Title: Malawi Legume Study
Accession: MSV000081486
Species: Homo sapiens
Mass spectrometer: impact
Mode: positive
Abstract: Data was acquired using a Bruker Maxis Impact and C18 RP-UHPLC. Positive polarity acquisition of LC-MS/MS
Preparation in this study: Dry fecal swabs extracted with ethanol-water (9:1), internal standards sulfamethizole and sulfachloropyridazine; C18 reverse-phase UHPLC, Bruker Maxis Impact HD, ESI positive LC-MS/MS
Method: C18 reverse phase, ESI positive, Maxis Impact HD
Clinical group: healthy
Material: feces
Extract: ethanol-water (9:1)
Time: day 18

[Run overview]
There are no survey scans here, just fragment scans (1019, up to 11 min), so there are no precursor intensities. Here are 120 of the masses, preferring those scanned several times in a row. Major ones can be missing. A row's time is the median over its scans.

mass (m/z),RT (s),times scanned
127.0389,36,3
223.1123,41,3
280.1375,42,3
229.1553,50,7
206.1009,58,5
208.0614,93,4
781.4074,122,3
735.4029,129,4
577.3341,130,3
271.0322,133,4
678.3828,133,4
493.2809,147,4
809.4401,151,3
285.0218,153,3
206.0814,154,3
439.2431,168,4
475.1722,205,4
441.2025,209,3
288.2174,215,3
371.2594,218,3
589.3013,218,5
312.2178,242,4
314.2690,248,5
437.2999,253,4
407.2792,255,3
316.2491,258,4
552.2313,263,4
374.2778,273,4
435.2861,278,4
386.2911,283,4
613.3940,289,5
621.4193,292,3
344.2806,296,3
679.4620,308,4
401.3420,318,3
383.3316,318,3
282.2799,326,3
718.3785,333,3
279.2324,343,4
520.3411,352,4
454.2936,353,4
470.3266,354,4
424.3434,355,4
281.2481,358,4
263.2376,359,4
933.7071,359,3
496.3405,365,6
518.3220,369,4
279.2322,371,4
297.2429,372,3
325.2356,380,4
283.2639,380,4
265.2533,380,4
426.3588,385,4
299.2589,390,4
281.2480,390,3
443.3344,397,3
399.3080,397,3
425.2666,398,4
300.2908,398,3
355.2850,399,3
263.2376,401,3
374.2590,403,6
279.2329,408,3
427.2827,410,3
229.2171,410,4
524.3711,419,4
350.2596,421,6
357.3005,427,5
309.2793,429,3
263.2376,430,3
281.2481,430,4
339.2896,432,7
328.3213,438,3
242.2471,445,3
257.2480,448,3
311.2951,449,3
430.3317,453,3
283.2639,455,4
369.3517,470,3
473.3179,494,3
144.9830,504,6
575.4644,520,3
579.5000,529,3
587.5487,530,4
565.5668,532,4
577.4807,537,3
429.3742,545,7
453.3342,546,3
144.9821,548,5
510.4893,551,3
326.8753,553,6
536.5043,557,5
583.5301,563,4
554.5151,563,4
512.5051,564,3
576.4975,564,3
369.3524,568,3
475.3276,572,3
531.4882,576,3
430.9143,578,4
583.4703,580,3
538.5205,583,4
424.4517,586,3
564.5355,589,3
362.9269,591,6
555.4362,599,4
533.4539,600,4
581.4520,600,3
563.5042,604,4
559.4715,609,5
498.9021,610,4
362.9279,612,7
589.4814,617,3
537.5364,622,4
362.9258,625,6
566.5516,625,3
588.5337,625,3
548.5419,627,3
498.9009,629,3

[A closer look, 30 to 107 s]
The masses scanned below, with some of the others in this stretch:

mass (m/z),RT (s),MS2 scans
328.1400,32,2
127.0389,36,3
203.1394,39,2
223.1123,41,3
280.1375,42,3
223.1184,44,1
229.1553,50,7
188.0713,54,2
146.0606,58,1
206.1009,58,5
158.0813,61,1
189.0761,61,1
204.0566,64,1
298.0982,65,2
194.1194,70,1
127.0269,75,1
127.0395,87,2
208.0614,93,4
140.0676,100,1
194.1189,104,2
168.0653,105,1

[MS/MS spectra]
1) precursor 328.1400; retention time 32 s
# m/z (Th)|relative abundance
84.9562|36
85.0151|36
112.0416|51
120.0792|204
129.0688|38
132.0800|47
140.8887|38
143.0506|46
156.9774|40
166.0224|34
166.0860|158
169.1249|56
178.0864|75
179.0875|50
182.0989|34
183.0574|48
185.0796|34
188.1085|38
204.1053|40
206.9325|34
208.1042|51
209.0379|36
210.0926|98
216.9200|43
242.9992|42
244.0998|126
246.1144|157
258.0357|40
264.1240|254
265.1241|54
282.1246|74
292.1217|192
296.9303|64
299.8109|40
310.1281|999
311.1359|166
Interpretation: C15H22NO7+; most likely C15H21NO7 as [M+H]+. No structure assigned. Confidence 0.77.
Assigned peaks: 132.0800 C9H10N+ | 166.0860 C9H12NO2+ | 178.0864 C10H12NO2+ | 264.1240 C14H18NO4+ loss of CH2O2 + H2O | 310.1281 C15H20NO6+ loss of H2O | 311.1359 C15H21NO6+•

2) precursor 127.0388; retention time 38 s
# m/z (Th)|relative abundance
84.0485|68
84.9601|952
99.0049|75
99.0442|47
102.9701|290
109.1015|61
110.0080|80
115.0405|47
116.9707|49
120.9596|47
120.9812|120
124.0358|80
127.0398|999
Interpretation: Ion formula C6H7O3+; adduct and structure open. A better scan would help confirm this. Much of the strong signal is not assigned to this ion.

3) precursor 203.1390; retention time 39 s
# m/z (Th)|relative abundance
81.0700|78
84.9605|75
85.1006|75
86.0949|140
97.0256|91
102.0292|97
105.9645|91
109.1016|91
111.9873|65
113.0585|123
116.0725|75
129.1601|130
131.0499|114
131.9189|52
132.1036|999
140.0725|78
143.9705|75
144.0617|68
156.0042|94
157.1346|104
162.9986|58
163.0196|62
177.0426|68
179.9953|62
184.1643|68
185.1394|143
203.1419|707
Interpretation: Low-mass fragments fit 85.1006 C6H13+, 81.0700 C6H9+. Formula: undetermined. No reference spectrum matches.

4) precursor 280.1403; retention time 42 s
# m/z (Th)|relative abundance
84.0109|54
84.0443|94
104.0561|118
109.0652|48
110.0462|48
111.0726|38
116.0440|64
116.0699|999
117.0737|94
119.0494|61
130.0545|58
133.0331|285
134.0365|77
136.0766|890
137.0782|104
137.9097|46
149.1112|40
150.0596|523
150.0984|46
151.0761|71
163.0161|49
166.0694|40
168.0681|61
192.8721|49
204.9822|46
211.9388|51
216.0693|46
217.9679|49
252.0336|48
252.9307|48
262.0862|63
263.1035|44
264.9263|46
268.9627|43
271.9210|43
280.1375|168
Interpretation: Low-mass fragments fit 84.0443 C4H6NO+. Formula: undetermined. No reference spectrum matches.

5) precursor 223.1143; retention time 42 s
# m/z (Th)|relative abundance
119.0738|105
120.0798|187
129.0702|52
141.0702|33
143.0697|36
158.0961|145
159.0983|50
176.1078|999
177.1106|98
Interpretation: Formula: undetermined. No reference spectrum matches.

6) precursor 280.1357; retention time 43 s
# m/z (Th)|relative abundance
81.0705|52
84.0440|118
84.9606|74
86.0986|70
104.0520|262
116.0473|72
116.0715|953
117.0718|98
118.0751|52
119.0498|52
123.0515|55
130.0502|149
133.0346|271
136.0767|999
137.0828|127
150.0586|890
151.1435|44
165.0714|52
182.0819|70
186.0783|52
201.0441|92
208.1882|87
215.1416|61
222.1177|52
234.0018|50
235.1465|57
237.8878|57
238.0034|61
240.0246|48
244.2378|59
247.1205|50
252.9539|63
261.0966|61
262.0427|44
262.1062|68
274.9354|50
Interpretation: Low-mass fragments fit 84.0440 C4H6NO+, 81.0705 C6H9+. Formula: undetermined. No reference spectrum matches.

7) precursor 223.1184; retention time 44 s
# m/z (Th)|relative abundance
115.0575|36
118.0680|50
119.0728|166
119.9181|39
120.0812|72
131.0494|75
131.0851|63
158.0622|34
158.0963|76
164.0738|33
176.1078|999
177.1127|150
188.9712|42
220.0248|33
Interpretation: Low-mass fragments fit 131.0851 C10H11+, 120.0812 C8H10N+. Formula: undetermined. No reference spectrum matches.

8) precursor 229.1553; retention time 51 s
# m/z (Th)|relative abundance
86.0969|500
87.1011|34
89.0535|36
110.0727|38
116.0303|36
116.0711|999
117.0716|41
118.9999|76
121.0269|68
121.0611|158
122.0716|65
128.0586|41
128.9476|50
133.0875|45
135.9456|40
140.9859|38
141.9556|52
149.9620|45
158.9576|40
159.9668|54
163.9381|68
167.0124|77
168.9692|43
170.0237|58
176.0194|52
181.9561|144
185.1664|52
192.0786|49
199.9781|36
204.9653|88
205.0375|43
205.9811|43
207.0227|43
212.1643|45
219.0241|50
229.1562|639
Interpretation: Tentatively H-Ile-Pro-OH, CCC(C)C(N)C(=O)N1CCCC1C(=O)O or a related isomer (C11H20N2O3, [M+H]+). Confidence 0.56. Class: Carboxylic acids and derivatives.
Ranked candidates for C11H20N2O3 [M+H]+: H-Ile-Pro-OH, CCC(C)C(N)C(=O)N1CCCC1C(=O)O (15%) | Leucylproline, CC(C)CC(N)C(=O)N1CCCC1C(=O)O (15%) | none of these (70%)
Assigned peaks: 86.0969 C5H12N+ | 116.0711 C5H10NO2+ | 121.0611 C3H9N2O3+ | 229.1562 C11H21N2O3+ (precursor)

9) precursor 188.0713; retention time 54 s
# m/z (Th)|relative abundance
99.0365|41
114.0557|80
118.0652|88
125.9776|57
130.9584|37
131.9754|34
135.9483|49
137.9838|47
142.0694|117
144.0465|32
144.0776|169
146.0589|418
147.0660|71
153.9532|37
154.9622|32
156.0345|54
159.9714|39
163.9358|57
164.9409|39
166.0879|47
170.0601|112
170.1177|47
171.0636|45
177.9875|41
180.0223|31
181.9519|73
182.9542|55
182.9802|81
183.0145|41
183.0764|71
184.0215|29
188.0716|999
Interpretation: Ion formula C11H10NO2+; adduct and structure open.

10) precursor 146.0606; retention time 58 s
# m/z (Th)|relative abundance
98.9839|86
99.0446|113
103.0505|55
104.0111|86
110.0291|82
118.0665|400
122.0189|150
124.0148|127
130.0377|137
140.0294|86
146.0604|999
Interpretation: Ion formula C9H8NO+; adduct and structure open. A better scan would help confirm this.

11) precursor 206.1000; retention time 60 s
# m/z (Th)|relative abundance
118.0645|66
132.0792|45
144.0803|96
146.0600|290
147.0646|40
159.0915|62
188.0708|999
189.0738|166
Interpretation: Low-mass fragments fit 144.0803 C10H10N+. Formula: undetermined. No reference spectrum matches.

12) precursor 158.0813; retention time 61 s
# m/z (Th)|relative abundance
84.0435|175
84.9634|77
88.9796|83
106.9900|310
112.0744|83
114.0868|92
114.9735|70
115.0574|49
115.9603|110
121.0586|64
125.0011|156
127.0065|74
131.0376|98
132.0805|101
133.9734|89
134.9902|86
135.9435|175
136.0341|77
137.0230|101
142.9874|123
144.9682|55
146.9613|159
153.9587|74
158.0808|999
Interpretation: Ion formula probably C7H12NO3+. Much of the strong signal is not assigned to this ion.

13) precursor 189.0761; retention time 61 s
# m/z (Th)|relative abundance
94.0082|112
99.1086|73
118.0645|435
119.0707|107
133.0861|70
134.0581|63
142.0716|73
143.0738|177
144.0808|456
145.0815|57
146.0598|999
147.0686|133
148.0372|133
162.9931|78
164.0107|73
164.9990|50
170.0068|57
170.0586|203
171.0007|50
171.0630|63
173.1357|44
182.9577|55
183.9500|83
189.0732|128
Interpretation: Ion formula probably C8H13O5+. May be an in-source fragment. Much of the strong signal is not assigned to this ion.

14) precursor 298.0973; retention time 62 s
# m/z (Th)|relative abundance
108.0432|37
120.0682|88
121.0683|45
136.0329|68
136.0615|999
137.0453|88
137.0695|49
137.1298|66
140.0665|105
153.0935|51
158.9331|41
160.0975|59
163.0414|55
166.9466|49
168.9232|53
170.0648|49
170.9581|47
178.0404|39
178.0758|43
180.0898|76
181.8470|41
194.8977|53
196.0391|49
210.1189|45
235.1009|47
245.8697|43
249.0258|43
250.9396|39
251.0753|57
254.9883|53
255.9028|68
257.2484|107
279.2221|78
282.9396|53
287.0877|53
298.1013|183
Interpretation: Tentatively 5'-methylthioadenosine, CSCC1OC(n2cnc3c(N)ncnc32)C(O)C1O or a related isomer (C11H15N5O3S, [M+H]+). Confidence 0.56.
Ranked candidates for C11H15N5O3S [M+H]+: 5'-methylthioadenosine, CSCC1OC(n2cnc3c(N)ncnc32)C(O)C1O (23%) | CC1(n2cnc3c(N)ncnc32)OC(CO)C(O)C1S (5%) | none of these (72%)
Assigned peaks: 121.0683 C5H13OS+ | 136.0615 C5H6N5+ | 137.0453 C5H5N4O+ | 160.0975 C7H14NO3+

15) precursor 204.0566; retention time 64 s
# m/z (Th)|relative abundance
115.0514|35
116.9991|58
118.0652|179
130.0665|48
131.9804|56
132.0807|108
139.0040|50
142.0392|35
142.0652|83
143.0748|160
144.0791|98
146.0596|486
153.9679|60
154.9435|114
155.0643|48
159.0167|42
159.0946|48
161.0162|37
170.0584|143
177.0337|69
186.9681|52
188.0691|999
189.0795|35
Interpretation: Low-mass fragments fit 142.0652 C10H8N+, 118.0652 C8H8N+. Formula: undetermined. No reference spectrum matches.

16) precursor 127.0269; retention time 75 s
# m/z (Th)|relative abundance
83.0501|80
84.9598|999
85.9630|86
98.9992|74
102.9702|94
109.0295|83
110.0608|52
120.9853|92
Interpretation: Likely inorganic or metal-containing ion. Confidence 0.80.

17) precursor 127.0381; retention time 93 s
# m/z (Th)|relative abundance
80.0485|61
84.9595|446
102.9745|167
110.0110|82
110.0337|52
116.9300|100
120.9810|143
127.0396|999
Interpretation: Likely inorganic or metal-containing ion. Confidence 0.80.

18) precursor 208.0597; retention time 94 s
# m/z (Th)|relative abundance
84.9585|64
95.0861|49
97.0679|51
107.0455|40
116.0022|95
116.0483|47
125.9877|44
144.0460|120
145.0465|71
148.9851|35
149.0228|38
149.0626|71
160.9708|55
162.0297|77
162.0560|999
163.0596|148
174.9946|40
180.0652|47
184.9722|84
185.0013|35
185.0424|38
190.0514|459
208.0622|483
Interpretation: C10H10NO4+; most likely C10H9NO4 as [M+H]+. No structure assigned. A better scan would help confirm this. Confidence 0.81.
Assigned peaks: 162.0560 C9H8NO2+ loss of CH2O2 | 180.0652 C9H10NO3+ loss of CO | 208.0622 C10H10NO4+ (precursor)

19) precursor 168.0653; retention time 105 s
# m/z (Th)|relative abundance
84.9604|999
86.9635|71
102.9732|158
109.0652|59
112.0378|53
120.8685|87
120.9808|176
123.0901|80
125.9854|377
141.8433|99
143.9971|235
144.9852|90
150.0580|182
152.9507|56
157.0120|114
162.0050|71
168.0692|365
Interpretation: Ion formula probably C8H10NO3+. This ion alone may not settle the call. Much of the strong signal is not assigned to this ion.

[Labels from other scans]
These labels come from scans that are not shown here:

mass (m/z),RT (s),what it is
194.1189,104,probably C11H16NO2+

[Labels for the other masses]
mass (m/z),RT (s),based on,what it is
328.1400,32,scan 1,probably C15H21NO7 [M+H]+
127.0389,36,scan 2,probably C6H7O3+ (the spectrum may be mixed)
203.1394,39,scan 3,unknown
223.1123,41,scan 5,unknown
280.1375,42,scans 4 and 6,unknown
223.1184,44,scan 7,unknown
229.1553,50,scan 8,"tentatively H-Ile-Pro-OH or an isomer, C11H20N2O3 [M+H]+"
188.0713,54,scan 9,probably C11H10NO2+
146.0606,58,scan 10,probably C9H8NO+
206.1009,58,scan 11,unknown
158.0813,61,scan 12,tentatively C7H12NO3+ (the spectrum may be mixed)
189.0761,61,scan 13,tentatively C8H13O5+ (the spectrum may be mixed)
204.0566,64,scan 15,unknown
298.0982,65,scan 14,"tentatively 5'-methylthioadenosine or an isomer, C11H15N5O3S [M+H]+"
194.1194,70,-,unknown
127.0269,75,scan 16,probably an inorganic or metal-containing ion
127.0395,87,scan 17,probably an inorganic or metal-containing ion
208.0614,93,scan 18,probably C10H9NO4 [M+H]+
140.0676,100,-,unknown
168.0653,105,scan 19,tentatively C8H10NO3+ (the spectrum may be mixed)